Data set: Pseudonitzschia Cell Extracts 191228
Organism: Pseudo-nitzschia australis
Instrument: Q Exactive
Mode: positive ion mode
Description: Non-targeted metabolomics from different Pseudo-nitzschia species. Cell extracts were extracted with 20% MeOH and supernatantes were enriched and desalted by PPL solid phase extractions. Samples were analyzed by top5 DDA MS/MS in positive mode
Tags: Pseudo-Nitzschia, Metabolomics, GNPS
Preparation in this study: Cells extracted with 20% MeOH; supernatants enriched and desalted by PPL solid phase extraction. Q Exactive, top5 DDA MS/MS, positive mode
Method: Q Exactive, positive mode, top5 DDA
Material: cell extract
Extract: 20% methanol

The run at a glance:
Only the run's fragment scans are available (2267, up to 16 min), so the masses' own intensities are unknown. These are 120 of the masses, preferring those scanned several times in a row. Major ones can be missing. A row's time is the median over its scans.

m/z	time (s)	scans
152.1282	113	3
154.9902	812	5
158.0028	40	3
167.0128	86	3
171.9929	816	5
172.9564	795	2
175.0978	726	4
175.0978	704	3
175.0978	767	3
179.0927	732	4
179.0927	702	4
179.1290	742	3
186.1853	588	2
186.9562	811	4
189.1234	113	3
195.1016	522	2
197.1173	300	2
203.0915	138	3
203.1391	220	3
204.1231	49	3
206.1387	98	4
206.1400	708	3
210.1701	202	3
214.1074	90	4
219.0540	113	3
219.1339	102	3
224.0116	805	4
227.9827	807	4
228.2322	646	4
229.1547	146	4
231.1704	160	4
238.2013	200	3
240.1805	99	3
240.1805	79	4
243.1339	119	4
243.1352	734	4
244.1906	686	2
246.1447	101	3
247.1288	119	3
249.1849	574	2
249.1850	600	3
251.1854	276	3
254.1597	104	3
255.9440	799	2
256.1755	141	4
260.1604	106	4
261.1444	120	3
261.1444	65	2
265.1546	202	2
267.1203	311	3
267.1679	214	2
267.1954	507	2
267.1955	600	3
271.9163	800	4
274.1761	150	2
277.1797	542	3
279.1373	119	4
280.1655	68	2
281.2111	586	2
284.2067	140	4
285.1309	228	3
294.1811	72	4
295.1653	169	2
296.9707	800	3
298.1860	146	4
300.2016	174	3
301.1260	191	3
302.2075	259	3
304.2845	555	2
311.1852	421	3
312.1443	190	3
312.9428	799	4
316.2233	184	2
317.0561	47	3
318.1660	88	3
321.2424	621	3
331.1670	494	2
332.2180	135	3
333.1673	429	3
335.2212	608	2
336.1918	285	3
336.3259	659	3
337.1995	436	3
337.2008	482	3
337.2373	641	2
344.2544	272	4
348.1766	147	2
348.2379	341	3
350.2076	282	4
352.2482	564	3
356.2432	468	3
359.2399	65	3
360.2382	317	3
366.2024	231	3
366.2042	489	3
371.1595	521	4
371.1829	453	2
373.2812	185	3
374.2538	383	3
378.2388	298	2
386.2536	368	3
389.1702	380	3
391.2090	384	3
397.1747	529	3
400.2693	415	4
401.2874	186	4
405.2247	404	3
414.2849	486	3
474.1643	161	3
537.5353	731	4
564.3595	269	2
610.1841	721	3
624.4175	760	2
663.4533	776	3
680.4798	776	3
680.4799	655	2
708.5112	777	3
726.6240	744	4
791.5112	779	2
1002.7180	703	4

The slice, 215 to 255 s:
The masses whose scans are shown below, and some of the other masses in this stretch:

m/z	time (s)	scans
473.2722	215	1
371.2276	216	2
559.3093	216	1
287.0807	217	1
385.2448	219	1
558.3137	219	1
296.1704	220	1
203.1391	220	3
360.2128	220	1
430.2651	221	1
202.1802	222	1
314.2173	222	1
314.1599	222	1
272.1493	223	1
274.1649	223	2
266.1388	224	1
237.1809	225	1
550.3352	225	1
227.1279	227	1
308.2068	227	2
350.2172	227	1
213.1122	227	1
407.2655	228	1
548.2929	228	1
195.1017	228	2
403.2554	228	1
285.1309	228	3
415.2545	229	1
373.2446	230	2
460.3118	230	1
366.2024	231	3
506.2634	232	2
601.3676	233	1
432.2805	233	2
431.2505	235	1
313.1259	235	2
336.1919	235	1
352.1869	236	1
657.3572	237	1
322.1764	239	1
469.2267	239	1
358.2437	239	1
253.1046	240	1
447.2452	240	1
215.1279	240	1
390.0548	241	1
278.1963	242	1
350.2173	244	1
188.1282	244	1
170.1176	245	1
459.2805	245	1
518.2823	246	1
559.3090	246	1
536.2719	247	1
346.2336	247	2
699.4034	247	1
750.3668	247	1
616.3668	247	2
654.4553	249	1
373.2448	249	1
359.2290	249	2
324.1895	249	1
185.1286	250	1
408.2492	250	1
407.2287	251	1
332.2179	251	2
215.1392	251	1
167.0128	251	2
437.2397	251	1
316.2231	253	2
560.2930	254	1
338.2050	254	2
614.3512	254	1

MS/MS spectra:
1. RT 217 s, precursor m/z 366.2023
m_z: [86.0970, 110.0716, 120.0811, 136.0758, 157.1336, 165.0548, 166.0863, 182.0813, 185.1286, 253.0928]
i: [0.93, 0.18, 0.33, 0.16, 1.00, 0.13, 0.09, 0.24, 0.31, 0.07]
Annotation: C18H28N3O5+; most likely C18H27N3O5 as [M+H]+. No structure assigned. (p = 0.98). Likely class: Polypeptides.
Annotated peaks: 185.1286 C9H17N2O2+ | 182.0813 C9H12NO3+ | 166.0863 C9H12NO2+ | 165.0548 C9H9O3+ | 157.1336 C8H17N2O+ | 136.0758 C8H10NO+ | 120.0811 C8H10N+ | 110.0716 C5H8N3+ | 86.0970 C5H12N+
Ranked candidates for C18H27N3O5 [M+H]+: Ile-Ala-Tyr, CCC(C)C(N)C(=O)NC(C)C(=O)NC(Cc1ccc(O)cc1)C(=O)O (0.17) | Ala-Ile-Tyr, CCC(C)C(NC(=O)C(C)N)C(=O)NC(Cc1ccc(O)cc1)C(=O)O (0.10) | Leu-Ala-Tyr, CC(C)CC(N)C(=O)NC(C)C(=O)NC(Cc1ccc(O)cc1)C(=O)O (0.06) | not listed (0.67)

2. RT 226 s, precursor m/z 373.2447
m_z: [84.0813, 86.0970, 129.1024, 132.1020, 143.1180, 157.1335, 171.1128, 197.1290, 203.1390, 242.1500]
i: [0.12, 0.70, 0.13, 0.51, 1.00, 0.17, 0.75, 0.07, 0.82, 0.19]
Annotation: C17H33N4O5+; most likely C17H32N4O5 as [M+H]+. No structure assigned. (p = 0.94).
Annotated peaks: 242.1500 C11H20N3O3+ | 203.1390 C9H19N2O3+ | 197.1290 C10H17N2O2+ | 171.1128 C8H15N2O2+ | 157.1335 C8H17N2O+ | 143.1180 C7H15N2O+ | 132.1020 C6H14NO2+ | 129.1024 C6H13N2O+ | 86.0970 C5H12N+ | 84.0813 C5H10N+

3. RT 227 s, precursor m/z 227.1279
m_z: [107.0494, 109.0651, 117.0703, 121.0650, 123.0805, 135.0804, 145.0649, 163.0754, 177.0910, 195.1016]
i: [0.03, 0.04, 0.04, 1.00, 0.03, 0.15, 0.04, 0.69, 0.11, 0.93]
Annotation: C12H19O4+; most likely C12H18O4 as [M+H]+. No structure assigned. (p = 0.98).
Annotated peaks: 195.1016 C11H15O3+ | 177.0910 C11H13O2+ | 163.0754 C10H11O2+ | 145.0649 C10H9O+ | 135.0804 C9H11O+ | 121.0650 C8H9O+

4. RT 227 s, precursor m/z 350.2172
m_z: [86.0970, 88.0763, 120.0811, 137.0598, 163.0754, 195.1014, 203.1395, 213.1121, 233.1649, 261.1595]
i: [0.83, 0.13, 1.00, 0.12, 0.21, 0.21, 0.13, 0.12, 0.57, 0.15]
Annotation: Best ion formula, uncertain: C16H32NO7+. This ion alone may not settle the call. (p = 0.68).
Annotated peaks: 163.0754 C10H11O2+ | 137.0598 C8H9O2+ | 120.0811 C8H10N+ | 88.0763 C4H10NO+ | 86.0970 C5H12N+

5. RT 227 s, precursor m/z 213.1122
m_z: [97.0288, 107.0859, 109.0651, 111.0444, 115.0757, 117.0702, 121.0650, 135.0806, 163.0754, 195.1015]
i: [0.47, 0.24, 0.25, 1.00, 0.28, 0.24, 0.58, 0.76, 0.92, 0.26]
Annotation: Composition C11H17O4+; not identified further. (p = 1.00).
Annotated peaks: 195.1015 C11H15O3+ | 163.0754 C10H11O2+ | 135.0806 C9H11O+ | 121.0650 C8H9O+ | 117.0702 C9H9+ | 115.0757 C6H11O2+ | 111.0444 C6H7O2+ | 109.0651 C7H9O+ | 107.0859 C8H11+ | 97.0288 C5H5O2+

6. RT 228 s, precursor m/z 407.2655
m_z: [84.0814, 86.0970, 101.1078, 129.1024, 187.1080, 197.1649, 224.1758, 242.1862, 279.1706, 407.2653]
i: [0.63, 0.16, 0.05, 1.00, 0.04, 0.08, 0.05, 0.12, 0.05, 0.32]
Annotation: C21H35N4O4+; most likely C21H34N4O4 as [M+H]+. No structure assigned. (p = 0.98). Likely class: Polypeptides.
Annotated peaks: 407.2653 precursor | 279.1706 C15H23N2O3+ | 242.1862 C12H24N3O2+ | 224.1758 C12H22N3O+ | 197.1649 C11H21N2O+ | 187.1080 C8H15N2O3+ | 129.1024 C6H13N2O+ | 101.1078 C5H13N2+ | 86.0970 C5H12N+ | 84.0814 C5H10N+
Ranked candidates for C21H34N4O4 [M+H]+: Lys-Leu-Phe, CC(C)CC(NC(=O)C(N)CCCCN)C(=O)NC(Cc1ccccc1)C(=O)O (0.17) | Lys-Ile-Phe, CCC(C)C(NC(=O)C(N)CCCCN)C(=O)NC(Cc1ccccc1)C(=O)O (0.12) | Leu-Lys-Phe, CC(C)CC(N)C(=O)NC(CCCCN)C(=O)NC(Cc1ccccc1)C(=O)O (0.05) | not listed (0.66)

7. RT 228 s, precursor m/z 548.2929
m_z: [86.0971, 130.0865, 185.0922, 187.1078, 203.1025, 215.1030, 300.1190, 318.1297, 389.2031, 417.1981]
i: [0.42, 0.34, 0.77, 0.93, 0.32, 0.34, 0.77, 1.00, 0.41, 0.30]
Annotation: C23H42N5O10+; most likely C23H41N5O10 as [M+H]+. No structure assigned. (p = 0.75).
Annotated peaks: 417.1981 C17H29N4O8+ | 389.2031 C16H29N4O7+ | 318.1297 C12H20N3O7+ | 300.1190 C12H18N3O6+ | 215.1030 C9H15N2O4+ | 203.1025 C8H15N2O4+ | 187.1078 C8H15N2O3+ | 185.0922 C8H13N2O3+ | 130.0865 C6H12NO2+ | 86.0971 C5H12N+

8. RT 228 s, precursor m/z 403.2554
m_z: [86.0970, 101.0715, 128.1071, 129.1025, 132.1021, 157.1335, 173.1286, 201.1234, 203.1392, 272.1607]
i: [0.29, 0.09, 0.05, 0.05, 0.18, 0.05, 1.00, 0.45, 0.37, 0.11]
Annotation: C18H35N4O6+; most likely C18H34N4O6 as [M+H]+. No structure assigned. (p = 0.99).
Annotated peaks: 272.1607 C12H22N3O4+ | 203.1392 C9H19N2O3+ | 201.1234 C9H17N2O3+ | 173.1286 C8H17N2O2+ | 157.1335 C8H17N2O+ | 132.1021 C6H14NO2+ | 129.1025 C6H13N2O+ | 128.1071 C7H14NO+ | 101.0715 C4H9N2O+ | 86.0970 C5H12N+

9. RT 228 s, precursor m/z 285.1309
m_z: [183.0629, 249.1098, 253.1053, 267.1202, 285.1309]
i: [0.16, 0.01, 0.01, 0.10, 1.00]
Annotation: Best ion formula, uncertain: C12H22NaO6+. This scan alone may not settle the call. (p = 0.78).
Annotated peaks: 285.1309 precursor | 267.1202 C12H20NaO5+ | 183.0629 C7H12NaO4+

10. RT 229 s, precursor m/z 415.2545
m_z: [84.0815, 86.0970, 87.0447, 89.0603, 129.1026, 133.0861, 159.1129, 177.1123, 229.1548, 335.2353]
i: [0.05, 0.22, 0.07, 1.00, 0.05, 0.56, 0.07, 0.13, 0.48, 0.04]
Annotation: Small ions: 159.1129 C7H15N2O2+, 133.0861 C6H13O3+, 89.0603 C4H9O2+, 87.0447 C4H7O2+, 86.0970 C5H12N+. Often a marker: 133.0861 (polyethylene glycol unit), 89.0603 (polyethylene glycol unit), 86.0970 (leucine or isoleucine immonium); isomers are possible.

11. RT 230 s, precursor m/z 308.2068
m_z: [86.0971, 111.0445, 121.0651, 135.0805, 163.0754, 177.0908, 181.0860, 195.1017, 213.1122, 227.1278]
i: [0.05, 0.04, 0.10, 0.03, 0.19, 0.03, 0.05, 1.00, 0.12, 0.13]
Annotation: C14H30NO6+; most likely C14H26O6 as [M+NH4]+. No structure assigned. (p = 0.84).
Annotated peaks: 227.1278 C12H19O4+ | 213.1122 C11H17O4+ | 195.1017 C11H15O3+ | 163.0754 C10H11O2+ | 121.0651 C8H9O+

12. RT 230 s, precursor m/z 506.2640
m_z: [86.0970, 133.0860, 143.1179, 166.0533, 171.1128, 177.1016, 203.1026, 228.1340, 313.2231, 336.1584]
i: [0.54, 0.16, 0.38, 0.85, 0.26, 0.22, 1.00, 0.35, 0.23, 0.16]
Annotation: Small ions: 171.1128 C8H15N2O2+, 143.1179 C7H15N2O+, 133.0860 C6H13O3+, 86.0970 C5H12N+. Often a marker: 133.0860 (polyethylene glycol unit), 86.0970 (leucine or isoleucine immonium); isomers are possible.

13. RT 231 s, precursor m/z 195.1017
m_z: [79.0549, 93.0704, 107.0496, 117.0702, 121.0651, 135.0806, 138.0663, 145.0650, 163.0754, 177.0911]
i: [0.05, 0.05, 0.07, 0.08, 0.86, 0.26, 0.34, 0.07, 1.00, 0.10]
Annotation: Composition C11H15O3+; not identified further. (p = 1.00).
Annotated peaks: 177.0911 C11H13O2+ | 163.0754 C10H11O2+ | 145.0650 C10H9O+ | 135.0806 C9H11O+ | 121.0651 C8H9O+ | 117.0702 C9H9+ | 107.0496 C7H7O+ | 93.0704 C7H9+ | 79.0549 C6H7+

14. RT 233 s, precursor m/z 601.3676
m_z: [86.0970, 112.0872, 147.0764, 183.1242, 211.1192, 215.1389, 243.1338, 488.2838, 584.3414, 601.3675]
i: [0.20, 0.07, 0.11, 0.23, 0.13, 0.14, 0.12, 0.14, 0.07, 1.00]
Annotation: Mass differences fit NH3 to 584.3414. Small ions: 147.0764 C5H11N2O3+, 112.0872 C5H10N3+, 86.0970 C5H12N+. Often a marker: 86.0970 (leucine or isoleucine immonium); isomers are possible.

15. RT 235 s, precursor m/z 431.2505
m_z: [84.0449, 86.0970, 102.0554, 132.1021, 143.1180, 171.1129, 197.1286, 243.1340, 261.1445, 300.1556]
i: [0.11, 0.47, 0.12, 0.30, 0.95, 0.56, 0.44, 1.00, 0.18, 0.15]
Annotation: C19H35N4O7+; most likely C19H34N4O7 as [M+H]+. No structure assigned. (p = 0.96). Likely class: Polypeptides.
Annotated peaks: 300.1556 C13H22N3O5+ | 261.1445 C11H21N2O5+ | 243.1340 C11H19N2O4+ | 197.1286 C10H17N2O2+ | 171.1129 C8H15N2O2+ | 143.1180 C7H15N2O+ | 132.1021 C6H14NO2+ | 102.0554 C4H8NO2+ | 86.0970 C5H12N+ | 84.0449 C4H6NO+

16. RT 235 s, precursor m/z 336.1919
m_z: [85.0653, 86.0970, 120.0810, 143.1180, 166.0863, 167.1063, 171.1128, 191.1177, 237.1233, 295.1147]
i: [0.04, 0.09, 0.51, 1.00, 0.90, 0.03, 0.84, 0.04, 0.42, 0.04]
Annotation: C17H26N3O4+; most likely C17H25N3O4 as [M+H]+. No structure assigned. (p = 0.98).
Annotated peaks: 237.1233 C12H17N2O3+ | 191.1177 C11H15N2O+ | 171.1128 C8H15N2O2+ | 166.0863 C9H12NO2+ | 143.1180 C7H15N2O+ | 120.0810 C8H10N+ | 86.0970 C5H12N+
Ranked candidates for C17H25N3O4 [M+H]+: Gly-Leu-Phe, CC(C)CC(NC(=O)CN)C(=O)NC(Cc1ccccc1)C(=O)O (0.10) | Leu-Gly-Phe, CC(C)CC(N)C(=O)NCC(=O)NC(Cc1ccccc1)C(=O)O (0.05) | Val-Ala-Phe, CC(NC(=O)C(N)C(C)C)C(=O)NC(Cc1ccccc1)C(=O)O (0.04) | not listed (0.81)

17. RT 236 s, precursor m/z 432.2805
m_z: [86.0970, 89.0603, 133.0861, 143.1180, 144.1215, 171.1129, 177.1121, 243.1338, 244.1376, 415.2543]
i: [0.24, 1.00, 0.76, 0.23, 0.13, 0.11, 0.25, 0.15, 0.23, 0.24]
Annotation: Composition C18H42NO10+; not identified further. (p = 1.00). Likely class: Organooxygen compounds.
Annotated peaks: 415.2543 C18H39O10+ | 177.1121 C8H17O4+ | 133.0861 C6H13O3+ | 89.0603 C4H9O2+

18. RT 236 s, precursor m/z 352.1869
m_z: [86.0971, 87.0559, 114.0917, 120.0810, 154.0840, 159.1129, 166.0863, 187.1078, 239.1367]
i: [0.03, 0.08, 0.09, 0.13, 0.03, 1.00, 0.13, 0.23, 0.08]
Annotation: C17H26N3O5+; most likely C17H25N3O5 as [M+H]+. No structure assigned. (p = 1.00).
Annotated peaks: 187.1078 C8H15N2O3+ | 166.0863 C9H12NO2+ | 159.1129 C7H15N2O2+ | 120.0810 C8H10N+ | 114.0917 C6H12NO+ | 87.0559 C3H7N2O+
Ranked candidates for C17H25N3O5 [M+H]+: Ser-Val-Phe, CC(C)C(NC(=O)C(N)CO)C(=O)NC(Cc1ccccc1)C(=O)O (0.24) | Val-Ser-Phe, CC(C)C(N)C(=O)NC(CO)C(=O)NC(Cc1ccccc1)C(=O)O (0.04) | not listed (0.72)

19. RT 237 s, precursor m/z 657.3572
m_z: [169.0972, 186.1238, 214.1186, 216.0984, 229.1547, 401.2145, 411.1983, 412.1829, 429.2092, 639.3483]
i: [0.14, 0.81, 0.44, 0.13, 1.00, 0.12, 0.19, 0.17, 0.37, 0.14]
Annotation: Best ion formula, uncertain: C28H49N8O10+. (p = 0.57).
Annotated peaks: 639.3483 C28H47N8O9+ | 429.2092 C17H29N6O7+ | 412.1829 C17H26N5O7+ | 229.1547 C11H21N2O3+ | 216.0984 C8H14N3O4+ | 214.1186 C9H16N3O3+ | 186.1238 C8H16N3O2+ | 169.0972 C8H13N2O2+

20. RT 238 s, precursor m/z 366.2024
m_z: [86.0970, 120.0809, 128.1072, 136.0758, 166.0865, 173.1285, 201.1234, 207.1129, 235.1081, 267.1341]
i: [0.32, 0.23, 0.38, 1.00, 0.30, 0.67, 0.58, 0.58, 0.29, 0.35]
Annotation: Tentatively Thr-Val-Phe, CC(C)C(NC(=O)C(N)C(C)O)C(=O)NC(Cc1ccccc1)C(=O)O or a related isomer (C18H27N3O5, [M+H]+). (p = 0.53). Likely class: Polypeptides. This scan alone may not settle the call.
Annotated peaks: 267.1341 C13H19N2O4+ | 235.1081 C12H15N2O3+ | 207.1129 C11H15N2O2+ | 201.1234 C9H17N2O3+ | 173.1285 C8H17N2O2+ | 166.0865 C9H12NO2+ | 136.0758 C8H10NO+ | 128.1072 C7H14NO+ | 120.0809 C8H10N+ | 86.0970 C5H12N+

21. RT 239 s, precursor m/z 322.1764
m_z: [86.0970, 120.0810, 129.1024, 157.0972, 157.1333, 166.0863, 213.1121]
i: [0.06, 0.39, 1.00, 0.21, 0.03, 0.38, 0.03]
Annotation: C16H24N3O4+; most likely C16H23N3O4 as [M+H]+. No structure assigned. (p = 1.00).
Annotated peaks: 166.0863 C9H12NO2+ | 157.0972 C7H13N2O2+ | 129.1024 C6H13N2O+ | 120.0810 C8H10N+ | 86.0970 C5H12N+

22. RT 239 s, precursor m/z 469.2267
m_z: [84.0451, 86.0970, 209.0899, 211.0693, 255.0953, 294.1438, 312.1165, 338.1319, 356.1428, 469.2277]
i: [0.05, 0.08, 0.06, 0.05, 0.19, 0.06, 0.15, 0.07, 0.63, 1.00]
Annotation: C19H34N4NaO8+; most likely C19H34N4O8 as [M+Na]+. No structure assigned. (p = 0.97).
Annotated peaks: 469.2277 precursor | 356.1428 C13H23N3NaO7+ | 338.1319 C13H21N3NaO6+ | 312.1165 C11H19N3NaO6+ | 294.1438 C12H21N3NaO4+ | 255.0953 C9H16N2NaO5+ | 211.0693 C7H12N2NaO4+ | 209.0899 C8H14N2NaO3+ | 86.0970 C5H12N+ | 84.0451 C4H6NO+

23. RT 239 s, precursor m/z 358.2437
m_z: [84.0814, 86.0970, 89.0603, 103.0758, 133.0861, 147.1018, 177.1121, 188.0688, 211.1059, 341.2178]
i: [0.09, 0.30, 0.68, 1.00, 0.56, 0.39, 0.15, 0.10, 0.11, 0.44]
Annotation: Composition C15H36NO8+; not identified further. (p = 0.99). Likely class: Organooxygen compounds.
Annotated peaks: 341.2178 C15H33O8+ | 177.1121 C8H17O4+ | 147.1018 C7H15O3+ | 133.0861 C6H13O3+ | 103.0758 C5H11O2+ | 89.0603 C4H9O2+

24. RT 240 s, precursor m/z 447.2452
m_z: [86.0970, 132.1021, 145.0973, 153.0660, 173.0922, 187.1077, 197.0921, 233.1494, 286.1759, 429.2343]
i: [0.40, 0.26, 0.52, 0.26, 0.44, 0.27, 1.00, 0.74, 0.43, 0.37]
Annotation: Comes out with scan 22, and the two masses fit one molecule, C19H34N4O8, as [M+Na]+ there and [M+H]+ here. So this ion is probably C19H35N4O8+.
Annotated peaks: 429.2343 C19H33N4O7+ | 286.1759 C13H24N3O4+ | 233.1494 C10H21N2O4+ | 197.0921 C9H13N2O3+ | 187.1077 C8H15N2O3+ | 173.0922 C7H13N2O3+ | 153.0660 C7H9N2O2+ | 145.0973 C6H13N2O2+ | 132.1021 C6H14NO2+ | 86.0970 C5H12N+

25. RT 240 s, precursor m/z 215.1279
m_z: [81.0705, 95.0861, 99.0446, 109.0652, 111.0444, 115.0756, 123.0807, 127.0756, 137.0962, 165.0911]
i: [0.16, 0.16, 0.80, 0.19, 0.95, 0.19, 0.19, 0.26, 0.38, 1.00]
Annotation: Composition C11H19O4+; not identified further. (p = 1.00).
Annotated peaks: 165.0911 C10H13O2+ | 137.0962 C9H13O+ | 127.0756 C7H11O2+ | 123.0807 C8H11O+ | 115.0756 C6H11O2+ | 111.0444 C6H7O2+ | 109.0652 C7H9O+ | 99.0446 C5H7O2+ | 95.0861 C7H11+ | 81.0705 C6H9+

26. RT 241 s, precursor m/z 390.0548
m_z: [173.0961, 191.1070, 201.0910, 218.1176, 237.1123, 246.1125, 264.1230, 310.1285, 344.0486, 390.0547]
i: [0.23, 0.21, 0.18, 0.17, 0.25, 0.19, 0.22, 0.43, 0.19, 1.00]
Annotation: No confident match or formula.

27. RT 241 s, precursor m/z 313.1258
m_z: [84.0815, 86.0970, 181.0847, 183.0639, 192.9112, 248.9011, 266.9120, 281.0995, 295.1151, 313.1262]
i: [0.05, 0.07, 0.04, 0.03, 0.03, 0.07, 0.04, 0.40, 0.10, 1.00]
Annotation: Mass differences fit H2O to 295.1151, CH4O to 281.0995, C5H8O4 to 181.0847. Small ions: 86.0970 C5H12N+. Often a marker: 86.0970 (leucine or isoleucine immonium); isomers are possible.

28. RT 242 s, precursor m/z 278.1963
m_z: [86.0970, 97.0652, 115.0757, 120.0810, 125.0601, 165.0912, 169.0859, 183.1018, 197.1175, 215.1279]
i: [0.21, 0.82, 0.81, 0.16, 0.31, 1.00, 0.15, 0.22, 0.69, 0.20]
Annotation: Best ion formula, uncertain: C13H28NO5+. (p = 0.63).
Annotated peaks: 215.1279 C11H19O4+ | 197.1175 C11H17O3+ | 183.1018 C10H15O3+ | 165.0912 C10H13O2+ | 125.0601 C7H9O2+ | 120.0810 C8H10N+ | 115.0757 C6H11O2+ | 97.0652 C6H9O+ | 86.0970 C5H12N+

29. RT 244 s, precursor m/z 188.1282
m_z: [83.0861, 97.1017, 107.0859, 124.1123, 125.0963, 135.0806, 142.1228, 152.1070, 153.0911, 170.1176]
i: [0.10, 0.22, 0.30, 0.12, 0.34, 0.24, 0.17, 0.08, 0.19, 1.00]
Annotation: [M+H]+ of C9H17NO3; best candidate, uncertain: 9-amino-9-oxononanoic acid, NC(=O)CCCCCCCC(=O)O. (p = 0.53). Likely class: Fatty Acyls.
Annotated peaks: 170.1176 C9H16NO2+ | 153.0911 C9H13O2+ | 152.1070 C9H14NO+ | 142.1228 C8H16NO+ | 135.0806 C9H11O+ | 125.0963 C8H13O+ | 124.1123 C8H14N+ | 107.0859 C8H11+ | 97.1017 C7H13+ | 83.0861 C6H11+
Ranked candidates for C9H17NO3 [M+H]+: 9-amino-9-oxononanoic acid, NC(=O)CCCCCCCC(=O)O (0.53) | 8-amino-7-oxononanoic acid, CC(N)C(=O)CCCCCC(=O)O (0.07) | 8-amino-2-methyl-8-oxooctanoic acid, CC(CCCCCC(N)=O)C(=O)O (0.05) | not listed (0.35)

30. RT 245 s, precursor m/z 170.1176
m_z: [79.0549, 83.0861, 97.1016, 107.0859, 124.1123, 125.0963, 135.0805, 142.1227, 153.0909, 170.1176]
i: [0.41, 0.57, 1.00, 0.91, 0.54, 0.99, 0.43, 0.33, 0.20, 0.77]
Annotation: Appears at about the same time as scan 29, and the two masses fit one molecule, C9H17NO3, as [M+H]+ there and [M+H-H2O]+ here. The ion is then C9H16NO2+.
Annotated peaks: 170.1176 precursor | 153.0909 C9H13O2+ | 142.1227 C8H16NO+ | 135.0805 C9H11O+ | 125.0963 C8H13O+ | 124.1123 C8H14N+ | 107.0859 C8H11+ | 97.1016 C7H13+ | 83.0861 C6H11+ | 79.0549 C6H7+

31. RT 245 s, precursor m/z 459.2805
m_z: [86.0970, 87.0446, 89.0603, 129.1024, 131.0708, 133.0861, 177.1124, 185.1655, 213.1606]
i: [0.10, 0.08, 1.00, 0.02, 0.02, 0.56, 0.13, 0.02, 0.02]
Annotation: [M+H]+ of C20H42O11, probably decaethylene glycol, OCCOCCOCCOCCOCCOCCOCCOCCOCCOCCO. (p = 0.77). Likely class: Organooxygen compounds.
Annotated peaks: 177.1124 C8H17O4+ (*CCOCCOCCOCCO) | 133.0861 C6H13O3+ (*CCOCCOCCO) | 89.0603 C4H9O2+ (*CCOCCO) | 87.0446 C4H7O2+
Ranked candidates for C20H42O11 [M+H]+: decaethylene glycol, OCCOCCOCCOCCOCCOCCOCCOCCOCCOCCO (0.77) | not listed (0.23)

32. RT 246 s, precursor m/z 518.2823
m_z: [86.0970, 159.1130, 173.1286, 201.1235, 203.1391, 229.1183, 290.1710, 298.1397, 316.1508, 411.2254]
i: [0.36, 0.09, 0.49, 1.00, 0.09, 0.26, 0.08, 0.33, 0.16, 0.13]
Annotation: C22H40N5O9+; most likely C22H39N5O9 as [M+H]+. No structure assigned. (p = 0.98).
Annotated peaks: 411.2254 C19H31N4O6+ | 316.1508 C13H22N3O6+ | 298.1397 C13H20N3O5+ | 290.1710 C12H24N3O5+ | 229.1183 C10H17N2O4+ | 203.1391 C9H19N2O3+ | 201.1235 C9H17N2O3+ | 173.1286 C8H17N2O2+ | 159.1130 C7H15N2O2+ | 86.0970 C5H12N+

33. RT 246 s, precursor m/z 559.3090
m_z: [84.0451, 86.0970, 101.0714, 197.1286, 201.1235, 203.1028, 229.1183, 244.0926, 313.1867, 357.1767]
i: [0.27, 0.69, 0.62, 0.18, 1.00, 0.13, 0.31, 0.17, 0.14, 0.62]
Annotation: C24H43N6O9+; most likely C24H42N6O9 as [M+H]+. No structure assigned. (p = 0.79).
Annotated peaks: 357.1767 C15H25N4O6+ | 244.0926 C9H14N3O5+ | 229.1183 C10H17N2O4+ | 203.1028 C8H15N2O4+ | 201.1235 C9H17N2O3+ | 197.1286 C10H17N2O2+ | 101.0714 C4H9N2O+ | 86.0970 C5H12N+ | 84.0451 C4H6NO+
Ranked candidates for C24H42N6O9 [M+H]+: CC(C)CC(NC(=O)C(N)CC(=O)O)C(=O)NC(CCC(N)=O)C(=O)NC(CC(C)C)C(=O)NC(C)C(=O)O (in silico) (0.10) | not listed (0.90)

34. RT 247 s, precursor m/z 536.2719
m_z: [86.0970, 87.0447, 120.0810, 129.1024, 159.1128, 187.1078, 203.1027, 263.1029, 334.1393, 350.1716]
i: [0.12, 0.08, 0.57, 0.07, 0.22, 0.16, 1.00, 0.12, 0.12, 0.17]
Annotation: C25H38N5O8+; most likely C25H37N5O8 as [M+H]+. No structure assigned. (p = 0.81). Likely class: Polypeptides.
Annotated peaks: 350.1716 C17H24N3O5+ | 334.1393 C16H20N3O5+ | 263.1029 C13H15N2O4+ | 203.1027 C8H15N2O4+ | 187.1078 C8H15N2O3+ | 159.1128 C7H15N2O2+ | 129.1024 C6H13N2O+ | 120.0810 C8H10N+ | 87.0447 C4H7O2+ | 86.0970 C5H12N+
Ranked candidates for C25H37N5O8 [M+H]+: CC(C)C(N)C(=O)NC(CO)C(=O)NC(Cc1ccccc1)C(=O)N1CCCC1C(=O)NC(CO)C(=O)O (in silico) (0.11) | not listed (0.89)

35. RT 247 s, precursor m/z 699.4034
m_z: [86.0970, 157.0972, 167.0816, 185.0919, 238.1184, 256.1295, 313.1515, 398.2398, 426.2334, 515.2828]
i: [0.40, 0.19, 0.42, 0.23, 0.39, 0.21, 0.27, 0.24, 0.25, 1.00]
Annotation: Small ions: 167.0816 C8H11N2O2+, 157.0972 C7H13N2O2+, 86.0970 C5H12N+. Often a marker: 86.0970 (leucine or isoleucine immonium); isomers are possible.

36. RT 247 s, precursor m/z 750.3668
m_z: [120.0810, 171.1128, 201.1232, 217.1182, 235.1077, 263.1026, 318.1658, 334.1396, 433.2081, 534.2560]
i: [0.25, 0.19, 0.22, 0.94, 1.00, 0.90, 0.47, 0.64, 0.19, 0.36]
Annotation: Best ion formula, uncertain: C34H52N7O12+. (p = 0.60).
Annotated peaks: 334.1396 C16H20N3O5+ | 318.1658 C13H24N3O6+ | 263.1026 C13H15N2O4+ | 235.1077 C12H15N2O3+ | 217.1182 C9H17N2O4+ | 201.1232 C9H17N2O3+ | 171.1128 C8H15N2O2+ | 120.0810 C8H10N+

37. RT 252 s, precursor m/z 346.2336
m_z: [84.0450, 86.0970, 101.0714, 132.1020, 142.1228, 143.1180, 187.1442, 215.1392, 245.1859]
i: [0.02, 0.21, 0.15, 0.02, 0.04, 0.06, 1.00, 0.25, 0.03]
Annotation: Tentatively Thr-Ile-Leu, CCC(C)C(NC(=O)C(N)C(C)O)C(=O)NC(CC(C)C)C(=O)O or a related isomer (C16H31N3O5, [M+H]+). (p = 0.51). Likely class: Polypeptides.
Annotated peaks: 215.1392 C10H19N2O3+ | 187.1442 C9H19N2O2+ | 143.1180 C7H15N2O+ | 101.0714 C4H9N2O+ | 86.0970 C5H12N+
Ranked candidates for C16H31N3O5 [M+H]+: Thr-Ile-Leu, CCC(C)C(NC(=O)C(N)C(C)O)C(=O)NC(CC(C)C)C(=O)O (0.09) | Thr-Ile-Ile, CCC(C)C(NC(=O)C(NC(=O)C(N)C(C)O)C(C)CC)C(=O)O (0.05) | Thr-Leu-Leu, CC(C)CC(NC(=O)C(CC(C)C)NC(=O)C(N)C(C)O)C(=O)O (0.05) | Thr-Leu-Ile, CCC(C)C(NC(=O)C(CC(C)C)NC(=O)C(N)C(C)O)C(=O)O (0.04) | not listed (0.77)

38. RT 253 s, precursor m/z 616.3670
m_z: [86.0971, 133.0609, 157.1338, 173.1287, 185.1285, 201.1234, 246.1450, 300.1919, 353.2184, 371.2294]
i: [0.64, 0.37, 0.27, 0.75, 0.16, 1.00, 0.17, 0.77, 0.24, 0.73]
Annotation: Best ion formula, uncertain: C27H50N7O9+. (p = 0.59).
Annotated peaks: 300.1919 C14H26N3O4+ | 246.1450 C10H20N3O4+ | 201.1234 C9H17N2O3+ | 185.1285 C9H17N2O2+ | 173.1287 C8H17N2O2+ | 157.1338 C8H17N2O+ | 133.0609 C4H9N2O3+ | 86.0971 C5H12N+

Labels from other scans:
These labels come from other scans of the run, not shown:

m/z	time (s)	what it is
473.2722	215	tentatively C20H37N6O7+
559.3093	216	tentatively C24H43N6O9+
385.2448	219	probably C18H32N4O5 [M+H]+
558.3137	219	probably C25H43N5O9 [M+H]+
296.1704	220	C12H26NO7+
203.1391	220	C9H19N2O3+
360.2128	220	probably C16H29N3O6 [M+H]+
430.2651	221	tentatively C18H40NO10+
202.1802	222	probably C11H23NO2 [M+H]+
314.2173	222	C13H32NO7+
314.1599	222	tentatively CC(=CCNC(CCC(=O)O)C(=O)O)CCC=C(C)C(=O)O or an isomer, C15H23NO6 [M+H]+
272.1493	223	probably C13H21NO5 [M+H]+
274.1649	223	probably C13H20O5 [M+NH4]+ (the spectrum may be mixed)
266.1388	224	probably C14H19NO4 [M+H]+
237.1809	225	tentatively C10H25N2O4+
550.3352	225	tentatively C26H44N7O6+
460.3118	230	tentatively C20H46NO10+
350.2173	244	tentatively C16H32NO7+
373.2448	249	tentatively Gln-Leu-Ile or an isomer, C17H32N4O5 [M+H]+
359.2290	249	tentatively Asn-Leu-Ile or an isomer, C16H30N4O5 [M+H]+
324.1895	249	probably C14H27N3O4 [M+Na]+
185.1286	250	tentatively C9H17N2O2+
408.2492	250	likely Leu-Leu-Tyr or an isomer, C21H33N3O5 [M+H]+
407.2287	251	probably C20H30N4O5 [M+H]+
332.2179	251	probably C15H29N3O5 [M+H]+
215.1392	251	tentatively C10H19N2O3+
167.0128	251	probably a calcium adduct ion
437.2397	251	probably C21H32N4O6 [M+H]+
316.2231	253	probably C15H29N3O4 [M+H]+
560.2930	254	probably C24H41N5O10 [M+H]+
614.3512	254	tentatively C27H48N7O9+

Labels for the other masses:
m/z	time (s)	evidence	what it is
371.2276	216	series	probably an ethoxylated polymer, one of a series 44.026 Da apart in neutral mass
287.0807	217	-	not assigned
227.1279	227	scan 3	probably C12H18O4 [M+H]+
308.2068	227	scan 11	probably C14H26O6 [M+NH4]+
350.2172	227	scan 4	tentatively C16H32NO7+
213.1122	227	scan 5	C11H17O4+
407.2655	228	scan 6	probably C21H34N4O4 [M+H]+
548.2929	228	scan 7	probably C23H41N5O10 [M+H]+
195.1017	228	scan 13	C11H15O3+
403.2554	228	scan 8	probably C18H34N4O6 [M+H]+
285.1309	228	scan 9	tentatively C12H22NaO6+
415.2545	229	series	probably an ethoxylated polymer, one of a series 44.026 Da apart in neutral mass
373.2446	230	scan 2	probably C17H32N4O5 [M+H]+
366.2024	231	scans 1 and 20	tentatively Thr-Val-Phe or an isomer, C18H27N3O5 [M+H]+
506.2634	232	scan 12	not assigned
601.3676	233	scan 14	not assigned
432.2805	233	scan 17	C18H42NO10+
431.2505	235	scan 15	probably C19H34N4O7 [M+H]+
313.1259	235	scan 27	not assigned
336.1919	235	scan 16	probably C17H25N3O4 [M+H]+
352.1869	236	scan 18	probably C17H25N3O5 [M+H]+
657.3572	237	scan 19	tentatively C28H49N8O10+
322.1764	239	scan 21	probably C16H23N3O4 [M+H]+
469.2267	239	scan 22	probably C19H34N4O8 [M+Na]+
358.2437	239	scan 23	C15H36NO8+
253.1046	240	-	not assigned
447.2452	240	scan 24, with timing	probably [M+H]+ of the molecule that gives 469.2267 (C19H34N4O8)
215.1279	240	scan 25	C11H19O4+
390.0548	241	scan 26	not assigned
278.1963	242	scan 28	tentatively C13H28NO5+
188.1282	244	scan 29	tentatively 9-amino-9-oxononanoic acid, C9H17NO3 [M+H]+
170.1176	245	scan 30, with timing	probably [M+H-H2O]+ of the molecule that gives 188.1282 (tentatively 9-amino-9-oxononanoic acid)
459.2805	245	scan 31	likely decaethylene glycol, C20H42O11 [M+H]+, usually a lab contaminant
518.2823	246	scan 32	probably C22H39N5O9 [M+H]+
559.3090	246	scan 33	probably C24H42N6O9 [M+H]+
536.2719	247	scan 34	probably C25H37N5O8 [M+H]+
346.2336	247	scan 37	tentatively Thr-Ile-Leu or an isomer, C16H31N3O5 [M+H]+
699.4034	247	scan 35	not assigned
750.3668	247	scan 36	tentatively C34H52N7O12+
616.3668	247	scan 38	tentatively C27H50N7O9+
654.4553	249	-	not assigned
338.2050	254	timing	probably [M+Na]+ of the molecule that gives 316.2231 (C15H29N3O4)

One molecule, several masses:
- At 239 s, 2 masses probably come from one molecule, C19H34N4O8: 469.2267 [M+Na]+ and 447.2452 [M+H]+.
- At 244 s, 2 masses probably come from one molecule, tentatively 9-amino-9-oxononanoic acid (C9H17NO3): 188.1282 [M+H]+ and 170.1176 [M+H-H2O]+.
- At 253 s, 2 masses probably come from one molecule, C15H29N3O4: 316.2231 [M+H]+ and 338.2050 [M+Na]+.